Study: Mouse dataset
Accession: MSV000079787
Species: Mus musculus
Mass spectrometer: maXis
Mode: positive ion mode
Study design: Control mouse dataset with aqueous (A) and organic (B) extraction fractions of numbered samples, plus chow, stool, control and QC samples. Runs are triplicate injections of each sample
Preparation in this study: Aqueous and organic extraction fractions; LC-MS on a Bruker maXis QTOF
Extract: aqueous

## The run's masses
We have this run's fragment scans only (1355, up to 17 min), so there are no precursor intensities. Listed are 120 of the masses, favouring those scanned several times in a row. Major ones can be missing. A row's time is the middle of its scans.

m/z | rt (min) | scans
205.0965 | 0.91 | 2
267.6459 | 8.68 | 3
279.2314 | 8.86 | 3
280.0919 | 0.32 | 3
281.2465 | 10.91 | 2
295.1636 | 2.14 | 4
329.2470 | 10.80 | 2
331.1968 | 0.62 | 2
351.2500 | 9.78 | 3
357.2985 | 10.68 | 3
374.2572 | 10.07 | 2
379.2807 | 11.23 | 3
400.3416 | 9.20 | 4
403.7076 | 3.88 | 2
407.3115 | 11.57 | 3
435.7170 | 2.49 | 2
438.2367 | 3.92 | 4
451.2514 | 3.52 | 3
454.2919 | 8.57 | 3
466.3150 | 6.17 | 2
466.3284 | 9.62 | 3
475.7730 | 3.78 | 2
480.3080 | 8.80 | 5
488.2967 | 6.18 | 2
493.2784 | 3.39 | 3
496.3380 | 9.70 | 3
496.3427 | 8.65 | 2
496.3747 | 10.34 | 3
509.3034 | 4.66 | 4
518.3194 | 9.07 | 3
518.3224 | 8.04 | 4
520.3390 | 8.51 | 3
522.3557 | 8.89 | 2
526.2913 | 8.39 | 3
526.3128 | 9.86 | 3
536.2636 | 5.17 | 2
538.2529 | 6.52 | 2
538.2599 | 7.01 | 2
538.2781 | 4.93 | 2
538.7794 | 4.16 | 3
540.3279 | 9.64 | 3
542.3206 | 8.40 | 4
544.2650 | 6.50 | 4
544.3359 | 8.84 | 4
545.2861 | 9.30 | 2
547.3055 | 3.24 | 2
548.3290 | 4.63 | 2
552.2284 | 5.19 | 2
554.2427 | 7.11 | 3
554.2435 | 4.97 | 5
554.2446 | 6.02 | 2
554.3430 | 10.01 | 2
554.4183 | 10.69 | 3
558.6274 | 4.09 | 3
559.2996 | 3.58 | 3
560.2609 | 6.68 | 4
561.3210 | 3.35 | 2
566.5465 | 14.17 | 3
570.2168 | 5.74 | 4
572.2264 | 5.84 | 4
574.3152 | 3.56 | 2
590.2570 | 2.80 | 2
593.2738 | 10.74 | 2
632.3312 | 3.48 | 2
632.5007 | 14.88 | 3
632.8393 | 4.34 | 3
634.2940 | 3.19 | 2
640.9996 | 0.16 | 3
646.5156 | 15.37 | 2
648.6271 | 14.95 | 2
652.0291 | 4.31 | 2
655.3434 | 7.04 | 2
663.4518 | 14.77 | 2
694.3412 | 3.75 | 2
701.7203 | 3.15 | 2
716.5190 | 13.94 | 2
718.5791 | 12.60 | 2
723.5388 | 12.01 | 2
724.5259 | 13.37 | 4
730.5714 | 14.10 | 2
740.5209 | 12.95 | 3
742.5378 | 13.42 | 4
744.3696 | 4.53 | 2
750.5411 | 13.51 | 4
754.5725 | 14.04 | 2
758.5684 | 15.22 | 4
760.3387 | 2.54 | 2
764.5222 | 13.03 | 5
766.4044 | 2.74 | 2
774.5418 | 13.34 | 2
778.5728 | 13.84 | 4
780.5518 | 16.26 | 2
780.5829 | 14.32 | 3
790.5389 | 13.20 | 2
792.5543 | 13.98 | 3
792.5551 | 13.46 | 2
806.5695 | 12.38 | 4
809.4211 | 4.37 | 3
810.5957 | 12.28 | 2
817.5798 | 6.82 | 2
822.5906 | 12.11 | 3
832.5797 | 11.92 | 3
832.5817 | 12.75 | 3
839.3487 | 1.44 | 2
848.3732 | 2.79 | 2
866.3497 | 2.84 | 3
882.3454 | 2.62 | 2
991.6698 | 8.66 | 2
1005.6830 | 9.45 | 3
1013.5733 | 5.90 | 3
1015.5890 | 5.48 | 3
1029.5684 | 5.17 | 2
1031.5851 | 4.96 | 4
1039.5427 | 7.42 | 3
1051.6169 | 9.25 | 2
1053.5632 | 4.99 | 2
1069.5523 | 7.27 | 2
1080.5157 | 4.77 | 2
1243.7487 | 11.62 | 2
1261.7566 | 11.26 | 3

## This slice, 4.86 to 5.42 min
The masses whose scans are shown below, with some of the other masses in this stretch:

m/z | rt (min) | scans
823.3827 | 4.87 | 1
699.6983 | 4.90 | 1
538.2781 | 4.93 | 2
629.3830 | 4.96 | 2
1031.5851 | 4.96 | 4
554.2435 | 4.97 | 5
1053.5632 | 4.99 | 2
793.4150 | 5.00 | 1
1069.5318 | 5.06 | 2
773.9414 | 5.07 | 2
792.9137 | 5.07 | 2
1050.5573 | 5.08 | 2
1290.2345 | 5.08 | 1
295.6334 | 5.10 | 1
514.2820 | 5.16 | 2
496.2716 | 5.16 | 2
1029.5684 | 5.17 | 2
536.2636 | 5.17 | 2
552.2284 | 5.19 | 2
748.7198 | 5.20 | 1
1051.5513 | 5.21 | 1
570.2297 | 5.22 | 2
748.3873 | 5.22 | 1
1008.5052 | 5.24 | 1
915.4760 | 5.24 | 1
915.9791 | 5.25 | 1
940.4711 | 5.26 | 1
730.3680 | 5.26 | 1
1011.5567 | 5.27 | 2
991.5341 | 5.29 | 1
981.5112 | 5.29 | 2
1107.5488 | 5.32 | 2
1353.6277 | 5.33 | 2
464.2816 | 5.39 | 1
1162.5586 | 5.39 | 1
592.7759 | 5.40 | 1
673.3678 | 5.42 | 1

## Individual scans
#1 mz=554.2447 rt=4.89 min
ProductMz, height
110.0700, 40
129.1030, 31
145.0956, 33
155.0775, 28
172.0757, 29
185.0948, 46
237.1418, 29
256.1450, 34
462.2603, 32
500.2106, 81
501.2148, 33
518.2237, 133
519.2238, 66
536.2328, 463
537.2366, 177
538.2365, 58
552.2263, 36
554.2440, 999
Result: Losses from the precursor: H2O to 536.2328, 2 H2O to 518.2237, 3 H2O to 500.2106. Small ions: 145.0956 C6H13N2O2+.

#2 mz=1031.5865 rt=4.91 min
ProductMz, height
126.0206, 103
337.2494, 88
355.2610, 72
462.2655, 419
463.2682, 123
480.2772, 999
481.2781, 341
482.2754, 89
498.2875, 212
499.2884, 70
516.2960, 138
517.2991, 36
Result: Composition C52H91N2O14S2+; not identified further. (p = 1.00). Likely class: Steroids and steroid derivatives.
Annotated peaks:
  355.2610 C24H35O2+

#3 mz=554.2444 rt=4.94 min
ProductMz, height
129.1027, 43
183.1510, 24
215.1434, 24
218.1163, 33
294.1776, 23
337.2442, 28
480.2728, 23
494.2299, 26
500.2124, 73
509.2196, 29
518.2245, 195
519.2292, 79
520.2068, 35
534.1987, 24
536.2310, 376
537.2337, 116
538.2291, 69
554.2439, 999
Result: Losses from the precursor: H2O to 536.2310, 2 H2O to 518.2245, 3 H2O to 500.2124. Small ions: 129.1027 C6H13N2O+.

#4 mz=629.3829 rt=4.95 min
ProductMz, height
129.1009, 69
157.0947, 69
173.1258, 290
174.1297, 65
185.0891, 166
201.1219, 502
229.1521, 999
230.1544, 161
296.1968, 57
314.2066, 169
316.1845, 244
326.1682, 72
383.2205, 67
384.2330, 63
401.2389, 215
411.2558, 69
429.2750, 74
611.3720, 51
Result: C29H53N6O9+; most likely C29H52N6O9 as [M+H]+. No structure assigned. (p = 0.71).
Annotated peaks:
  129.1009 C6H13N2O+
  185.0891 C6H11N5O2+•
  201.1219 C9H17N2O3+
  296.1968 C15H26N3O3+
  314.2066 C15H28N3O4+
  316.1845 C14H26N3O5+
  383.2205 C13H31N6O7+
  384.2330 C15H34N3O8+
  401.2389 C18H33N4O6+
  611.3720 C29H51N6O8+

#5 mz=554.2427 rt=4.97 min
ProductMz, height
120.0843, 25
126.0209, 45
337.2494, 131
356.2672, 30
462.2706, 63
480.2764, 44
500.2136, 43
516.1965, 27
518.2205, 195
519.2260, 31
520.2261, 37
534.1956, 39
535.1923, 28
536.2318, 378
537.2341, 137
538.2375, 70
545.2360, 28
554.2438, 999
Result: Candidate ion formulas, none certain: C27H40NO9S+, score 0.11. Losses from the precursor: H2O to 536.2318, 2 H2O to 518.2205.

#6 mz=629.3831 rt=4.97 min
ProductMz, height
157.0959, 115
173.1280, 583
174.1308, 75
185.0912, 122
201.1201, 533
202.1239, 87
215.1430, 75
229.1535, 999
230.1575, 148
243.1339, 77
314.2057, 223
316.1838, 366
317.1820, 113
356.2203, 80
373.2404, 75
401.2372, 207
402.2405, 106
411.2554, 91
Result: C29H53N6O9+; most likely C29H52N6O9 as [M+H]+. No structure assigned. (p = 0.71).
Annotated peaks:
  157.0959 C7H13N2O2+
  173.1280 C8H17N2O2+
  185.0912 C8H13N2O3+
  215.1430 C15H19O+
  229.1535 C11H21N2O3+
  314.2057 C15H28N3O4+
  401.2372 C18H33N4O6+
  402.2405 C15H36N3O9+

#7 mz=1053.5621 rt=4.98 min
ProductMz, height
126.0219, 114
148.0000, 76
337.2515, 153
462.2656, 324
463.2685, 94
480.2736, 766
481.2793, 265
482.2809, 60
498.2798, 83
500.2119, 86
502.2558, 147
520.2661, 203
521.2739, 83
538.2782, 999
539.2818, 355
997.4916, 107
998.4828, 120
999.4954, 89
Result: Composition C52H90N2NaO14S2+; not identified further. Some main peaks are unassigned, so the spectrum may be mixed.

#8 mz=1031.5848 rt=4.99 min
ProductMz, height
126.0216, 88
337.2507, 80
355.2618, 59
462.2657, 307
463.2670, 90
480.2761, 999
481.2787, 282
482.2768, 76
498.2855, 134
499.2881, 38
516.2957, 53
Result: Composition C52H91N2O14S2+; not identified further. (p = 1.00).
Annotated peaks:
  126.0216 C2H8NO3S+
  355.2618 C24H35O2+

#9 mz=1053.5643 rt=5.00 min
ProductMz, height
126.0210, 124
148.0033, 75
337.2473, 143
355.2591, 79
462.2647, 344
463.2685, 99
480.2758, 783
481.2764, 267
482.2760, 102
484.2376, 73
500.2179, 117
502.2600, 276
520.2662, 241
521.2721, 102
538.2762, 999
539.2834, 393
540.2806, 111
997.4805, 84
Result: Composition C52H90N2NaO14S2+; not identified further. (p = 1.00).
Annotated peaks:
  126.0210 C2H8NO3S+

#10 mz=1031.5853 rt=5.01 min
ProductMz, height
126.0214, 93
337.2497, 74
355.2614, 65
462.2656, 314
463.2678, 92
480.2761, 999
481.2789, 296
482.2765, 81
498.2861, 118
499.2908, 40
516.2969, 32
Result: Composition C52H91N2O14S2+; not identified further. (p = 1.00).
Annotated peaks:
  126.0214 C2H8NO3S+
  355.2614 C24H35O2+

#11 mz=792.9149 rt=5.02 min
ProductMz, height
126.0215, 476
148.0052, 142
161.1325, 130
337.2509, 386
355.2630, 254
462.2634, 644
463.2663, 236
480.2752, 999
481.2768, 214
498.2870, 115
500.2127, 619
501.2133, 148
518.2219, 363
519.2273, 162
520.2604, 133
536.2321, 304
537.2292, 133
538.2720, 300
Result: Small ions: 161.1325 C12H17+.

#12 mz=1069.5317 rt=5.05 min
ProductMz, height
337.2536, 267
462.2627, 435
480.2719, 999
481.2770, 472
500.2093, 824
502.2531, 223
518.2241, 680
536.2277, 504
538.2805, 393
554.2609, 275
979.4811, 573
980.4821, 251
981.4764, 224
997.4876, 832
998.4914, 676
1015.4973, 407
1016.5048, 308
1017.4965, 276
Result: Losses from the precursor: 3 H2O to 1015.4973.

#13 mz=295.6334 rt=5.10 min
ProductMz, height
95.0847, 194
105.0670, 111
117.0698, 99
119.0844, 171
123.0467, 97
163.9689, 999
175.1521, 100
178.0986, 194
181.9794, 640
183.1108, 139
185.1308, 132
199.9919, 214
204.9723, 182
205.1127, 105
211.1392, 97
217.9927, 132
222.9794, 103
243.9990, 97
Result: Small ions: 95.0847 C7H11+.

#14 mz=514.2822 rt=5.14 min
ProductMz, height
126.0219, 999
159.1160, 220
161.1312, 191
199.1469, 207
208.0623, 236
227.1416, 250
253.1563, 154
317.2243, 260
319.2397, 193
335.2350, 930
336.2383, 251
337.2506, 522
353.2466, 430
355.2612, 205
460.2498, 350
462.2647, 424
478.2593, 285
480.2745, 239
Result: Composition C26H44NO7S+; not identified further. (p = 0.99).
Annotated peaks:
  126.0219 C2H8NO3S+
  159.1160 C12H15+
  161.1312 C12H17+
  199.1469 C15H19+
  208.0623 C7H14NO4S+
  227.1416 C16H19O+
  253.1563 C18H21O+
  317.2243 C24H29+
  319.2397 C24H31+
  335.2350 C24H31O+
  337.2506 C24H33O+
  353.2466 C24H33O2+
  355.2612 C24H35O2+
  460.2498 C26H38NO4S+
  478.2593 C26H40NO5S+

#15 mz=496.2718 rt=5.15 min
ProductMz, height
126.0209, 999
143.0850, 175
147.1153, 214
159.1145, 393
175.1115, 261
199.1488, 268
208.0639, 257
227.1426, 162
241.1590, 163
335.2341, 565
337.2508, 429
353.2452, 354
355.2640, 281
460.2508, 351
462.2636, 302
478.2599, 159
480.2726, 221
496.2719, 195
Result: Level 3: related to the [M+H-H2O]+ ion of taurohyocholic acid, CC(CCC(=O)NCCS(=O)(=O)O)C1CCC2C3C(O)C(O)C4CC(O)CCC4(C)C3CCC12C, with -H2 (-2.0157 Da). That gives C26H42NO6S+. The formula is firmer than the structure.
Annotated peaks:
  126.0209 C2H8NO3S+
  143.0850 C11H11+
  147.1153 C11H15+
  175.1115 C12H15O+
  199.1488 C15H19+
  208.0639 C7H14NO4S+
  227.1426 C16H19O+
  241.1590 C17H21O+
  335.2341 C24H31O+
  337.2508 C24H33O+
  353.2452 C24H33O2+
  460.2508 C26H38NO4S+
  478.2599 C26H40NO5S+
  496.2719 precursor

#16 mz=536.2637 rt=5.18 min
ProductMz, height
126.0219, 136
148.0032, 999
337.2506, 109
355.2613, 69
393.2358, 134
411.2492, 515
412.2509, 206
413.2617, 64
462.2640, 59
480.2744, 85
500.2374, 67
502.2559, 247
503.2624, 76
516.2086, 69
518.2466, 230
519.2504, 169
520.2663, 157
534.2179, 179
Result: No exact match. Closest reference: taurohyocholic acid, CC(CCC(=O)NCCS(=O)(=O)O)C1CCC2C3C(O)C(O)C4CC(O)CCC4(C)C3CCC12C ([M+Na]+ 538.2809), shifted by -2.0157 (-H2). Ion C26H43NNaO7S+, neutral C26H43NO7S. Treat the relationship as a lead only.
Annotated peaks:
  126.0219 C2H8NO3S+
  413.2617 C24H38NaO4+
  462.2640 C24H41NNaO4S+

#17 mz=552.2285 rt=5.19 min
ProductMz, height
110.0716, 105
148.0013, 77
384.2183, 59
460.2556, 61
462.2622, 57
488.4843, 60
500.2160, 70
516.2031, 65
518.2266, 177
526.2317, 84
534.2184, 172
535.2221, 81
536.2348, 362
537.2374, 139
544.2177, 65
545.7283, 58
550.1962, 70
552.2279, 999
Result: Candidate ion formulas, none certain: C30H32F2N3O5+, score 0.25. Losses from the precursor: H2O to 534.2184.

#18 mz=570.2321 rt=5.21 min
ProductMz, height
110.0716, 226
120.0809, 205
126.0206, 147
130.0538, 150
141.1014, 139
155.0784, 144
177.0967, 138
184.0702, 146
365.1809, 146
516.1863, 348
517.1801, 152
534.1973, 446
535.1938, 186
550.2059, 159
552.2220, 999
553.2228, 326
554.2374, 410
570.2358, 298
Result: Losses from the precursor: H2O to 552.2220, H2O + NH3 to 535.1938. Small ions: 120.0809 C8H10N+.

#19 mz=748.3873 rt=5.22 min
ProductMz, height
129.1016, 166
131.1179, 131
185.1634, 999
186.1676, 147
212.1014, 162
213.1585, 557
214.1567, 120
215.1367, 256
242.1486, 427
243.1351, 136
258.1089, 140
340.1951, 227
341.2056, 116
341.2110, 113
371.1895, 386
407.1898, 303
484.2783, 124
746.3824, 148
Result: Small ions: 131.1179 C6H15N2O+.

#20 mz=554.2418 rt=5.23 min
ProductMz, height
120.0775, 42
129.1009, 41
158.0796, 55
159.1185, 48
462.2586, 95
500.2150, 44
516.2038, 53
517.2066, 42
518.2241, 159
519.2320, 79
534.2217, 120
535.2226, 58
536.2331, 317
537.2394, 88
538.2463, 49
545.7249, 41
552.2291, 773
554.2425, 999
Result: Candidate ion formulas, none certain: C27H35F3N3O6+, score 0.11. Losses from the precursor: H2O to 536.2331.

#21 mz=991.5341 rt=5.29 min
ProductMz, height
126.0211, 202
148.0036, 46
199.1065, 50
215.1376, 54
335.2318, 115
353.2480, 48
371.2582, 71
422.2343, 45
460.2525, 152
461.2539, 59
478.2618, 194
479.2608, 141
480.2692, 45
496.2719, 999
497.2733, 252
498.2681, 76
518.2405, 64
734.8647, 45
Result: Ion formula probably C52H83N2O12S2+. Another ion of the same compound would help confirm this. (p = 0.67).
Annotated peaks:
  126.0211 C2H8NO3S+
  199.1065 C9H15N2O3+
  215.1376 C10H19N2O3+
  335.2318 C19H31N2O3+

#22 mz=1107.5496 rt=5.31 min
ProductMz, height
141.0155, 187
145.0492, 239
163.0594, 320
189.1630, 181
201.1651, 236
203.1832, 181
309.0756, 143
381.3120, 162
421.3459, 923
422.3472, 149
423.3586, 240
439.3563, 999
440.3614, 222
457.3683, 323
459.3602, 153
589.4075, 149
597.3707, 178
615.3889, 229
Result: Tentatively CC1(C)CC2C3=CCC4C5(C)CCC(OC6OC(C(=O)O)C(O)C(O)C6OC6OC(CO)C(O)C(O)C6O)C(C)(CO)C5CCC4(C)C3(C)CCC2(C)C(OC2OCC(O)C(O)C2OC2OC(CO)C(O)C(O)C2O)C1O or a related isomer (C53H86O24, [M+H]+). (p = 0.52).
Annotated peaks:
  145.0492 C6H9O4+
  163.0594 C6H11O5+
  189.1630 C14H21+
  309.0756 C18H13O5+
  381.3120 C27H41O+
  421.3459 C30H45O+
  423.3586 C30H47O+
  439.3563 C30H47O2+
  457.3683 C30H49O3+
  459.3602 C33H47O+

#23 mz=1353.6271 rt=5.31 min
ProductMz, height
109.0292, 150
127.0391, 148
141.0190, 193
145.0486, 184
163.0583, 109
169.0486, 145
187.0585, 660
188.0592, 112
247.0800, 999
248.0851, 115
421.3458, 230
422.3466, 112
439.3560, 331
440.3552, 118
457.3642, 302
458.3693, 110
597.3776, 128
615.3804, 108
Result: C63H101O31+; most likely C63H100O31 as [M+H]+. No structure assigned. (p = 0.86).
Annotated peaks:
  127.0391 C6H7O3+
  145.0486 C6H9O4+
  163.0583 C6H11O5+
  169.0486 C8H9O4+
  187.0585 C8H11O5+
  247.0800 C10H15O7+
  421.3458 C30H45O+
  439.3560 C30H47O2+
  457.3642 C30H49O3+
Ranked candidates for C63H100O31 [M+H]+:
  CC(=O)OCC1OC(OC2C(O)COC(OC3C(O)C(C)(C)CC4C5=CCC6C7(C)CCC(OC8OC(C(=O)O)C(O)C(O)C8OC8OC(CO)C(O)C(O)C8OC8OC(CO)C(O)C(O)C8O)C(C)(CO)C7CCC6(C)C5(C)CCC43C)C2O)C(O)C(O)C1OC(C)=O (in silico) 0.07
  CC(=O)OCC1OC(OC2C(O)COC(OC3C(O)C(C)(C)CC4C5=CCC6C7(C)CCC(OC8OC(C(=O)O)C(O)C(O)C8OC8OC(CO)C(O)C(O)C8OC8OC(CO)C(O)C(O)C8O)C(C)(CO)C7CCC6(C)C5(C)CCC43C)C2O)C(O)C(OC(C)=O)C1O (in silico) 0.05
  none of these 0.88

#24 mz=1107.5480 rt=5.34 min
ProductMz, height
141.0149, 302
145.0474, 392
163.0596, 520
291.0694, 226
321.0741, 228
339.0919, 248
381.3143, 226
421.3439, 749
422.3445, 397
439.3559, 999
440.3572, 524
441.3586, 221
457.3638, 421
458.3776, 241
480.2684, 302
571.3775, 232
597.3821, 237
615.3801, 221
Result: Tentatively Soyasaponin A2, CC1(C)CC2C3=CCC4C5(C)CCC(OC6OC(C(=O)O)C(O)C(O)C6OC6OC(CO)C(O)C(O)C6O)C(C)(CO)C5CCC4(C)C3(C)CCC2(C)C(OC2OCC(O)C(OC3OC(CO)C(O)C(O)C3O)C2O)C1O or a related isomer (C53H86O24, [M+H]+). (p = 0.66).
Annotated peaks:
  163.0596 C6H11O5+
  291.0694 C11H15O9+
  321.0741 C19H13O5+
  339.0919 C12H19O11+
  381.3143 C27H41O+
  421.3439 C30H45O+
  439.3559 C30H47O2+
  457.3638 C30H49O3+
  480.2684 C26H40O8+•

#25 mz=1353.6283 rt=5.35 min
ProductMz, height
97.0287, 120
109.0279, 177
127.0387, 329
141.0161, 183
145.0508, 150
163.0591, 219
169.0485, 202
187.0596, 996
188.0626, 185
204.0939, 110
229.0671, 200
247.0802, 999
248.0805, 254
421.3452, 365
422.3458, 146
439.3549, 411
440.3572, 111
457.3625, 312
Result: C63H101O31+; most likely C63H100O31 as [M+H]+. No structure assigned. (p = 0.86).
Annotated peaks:
  97.0287 C5H5O2+
  109.0279 C6H5O2+
  127.0387 C6H7O3+
  163.0591 C6H11O5+
  169.0485 C8H9O4+
  187.0596 C8H11O5+
  204.0939 C16H12+•
  247.0802 C10H15O7+
  248.0805 C17H12O2+•
  421.3452 C30H45O+
  439.3549 C30H47O2+
  457.3625 C30H49O3+
Ranked candidates for C63H100O31 [M+H]+:
  CC(=O)OCC1OC(OC2C(O)COC(OC3C(O)C(C)(C)CC4C5=CCC6C7(C)CCC(OC8OC(C(=O)O)C(O)C(O)C8OC8OC(CO)C(O)C(O)C8OC8OC(CO)C(O)C(O)C8O)C(C)(CO)C7CCC6(C)C5(C)CCC43C)C2O)C(O)C(OC(C)=O)C1O (in silico) 0.10
  CC(=O)OCC1OC(OC2C(O)COC(OC3C(O)C(C)(C)CC4C5=CCC6C7(C)CCC(OC8OC(C(=O)O)C(O)C(O)C8OC8OC(CO)C(O)C(O)C8OC8OC(CO)C(O)C(O)C8O)C(C)(CO)C7CCC6(C)C5(C)CCC43C)C2O)C(O)C(O)C1OC(C)=O (in silico) 0.06
  none of these 0.84

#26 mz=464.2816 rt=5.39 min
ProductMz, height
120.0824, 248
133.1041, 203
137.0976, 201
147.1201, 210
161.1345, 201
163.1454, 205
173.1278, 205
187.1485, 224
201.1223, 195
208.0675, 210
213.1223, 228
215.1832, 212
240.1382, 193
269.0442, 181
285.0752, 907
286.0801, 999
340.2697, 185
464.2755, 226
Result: Unassigned.

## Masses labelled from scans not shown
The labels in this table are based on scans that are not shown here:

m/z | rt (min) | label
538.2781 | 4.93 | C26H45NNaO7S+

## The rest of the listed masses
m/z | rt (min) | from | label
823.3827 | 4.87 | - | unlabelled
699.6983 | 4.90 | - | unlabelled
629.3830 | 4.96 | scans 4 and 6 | probably C29H52N6O9 [M+H]+
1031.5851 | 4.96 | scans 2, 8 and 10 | C52H91N2O14S2+
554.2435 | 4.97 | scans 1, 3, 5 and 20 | unlabelled
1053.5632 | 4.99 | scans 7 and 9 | probably C52H90N2NaO14S2+ (the spectrum may be mixed)
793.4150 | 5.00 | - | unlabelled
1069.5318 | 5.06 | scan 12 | unlabelled
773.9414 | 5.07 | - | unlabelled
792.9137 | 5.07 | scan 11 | unlabelled
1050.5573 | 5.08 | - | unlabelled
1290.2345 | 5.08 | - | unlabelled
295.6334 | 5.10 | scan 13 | unlabelled
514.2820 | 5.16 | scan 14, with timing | probably [M+H]+ of the molecule that gives 536.2636 (C26H43NO7S)
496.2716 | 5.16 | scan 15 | C26H42NO6S+
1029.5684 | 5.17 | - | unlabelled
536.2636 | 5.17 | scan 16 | probably C26H43NO7S [M+Na]+
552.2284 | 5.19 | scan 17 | unlabelled
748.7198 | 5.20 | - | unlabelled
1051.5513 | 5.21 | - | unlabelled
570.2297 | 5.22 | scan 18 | unlabelled
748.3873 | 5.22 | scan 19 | unlabelled
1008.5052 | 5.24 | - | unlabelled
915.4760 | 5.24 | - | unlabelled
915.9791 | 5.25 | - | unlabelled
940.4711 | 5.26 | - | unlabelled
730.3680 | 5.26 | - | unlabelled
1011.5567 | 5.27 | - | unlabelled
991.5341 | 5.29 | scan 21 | tentatively C52H83N2O12S2+
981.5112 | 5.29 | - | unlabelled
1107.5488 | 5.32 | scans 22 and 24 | tentatively CC1(C)CC2C3=CCC4C5(C)CCC(OC6OC(C(=O)O)C(O)C(O)C6OC6OC(CO)C(O)C(O)C6O)C(C)(CO)C5CCC4(C)C3(C)CCC2(C)C(OC2OCC(O)C(O)C2OC2OC(CO)C(O)C(O)C2O)C1O or an isomer, C53H86O24 [M+H]+
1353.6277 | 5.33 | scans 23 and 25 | probably C63H100O31 [M+H]+
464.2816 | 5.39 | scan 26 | unlabelled
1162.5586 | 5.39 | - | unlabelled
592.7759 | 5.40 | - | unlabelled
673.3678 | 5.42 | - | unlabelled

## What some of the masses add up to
- At 5.17 min, 2 masses probably come from one molecule, C26H43NO7S: 536.2636 [M+Na]+ and 514.2820 [M+H]+.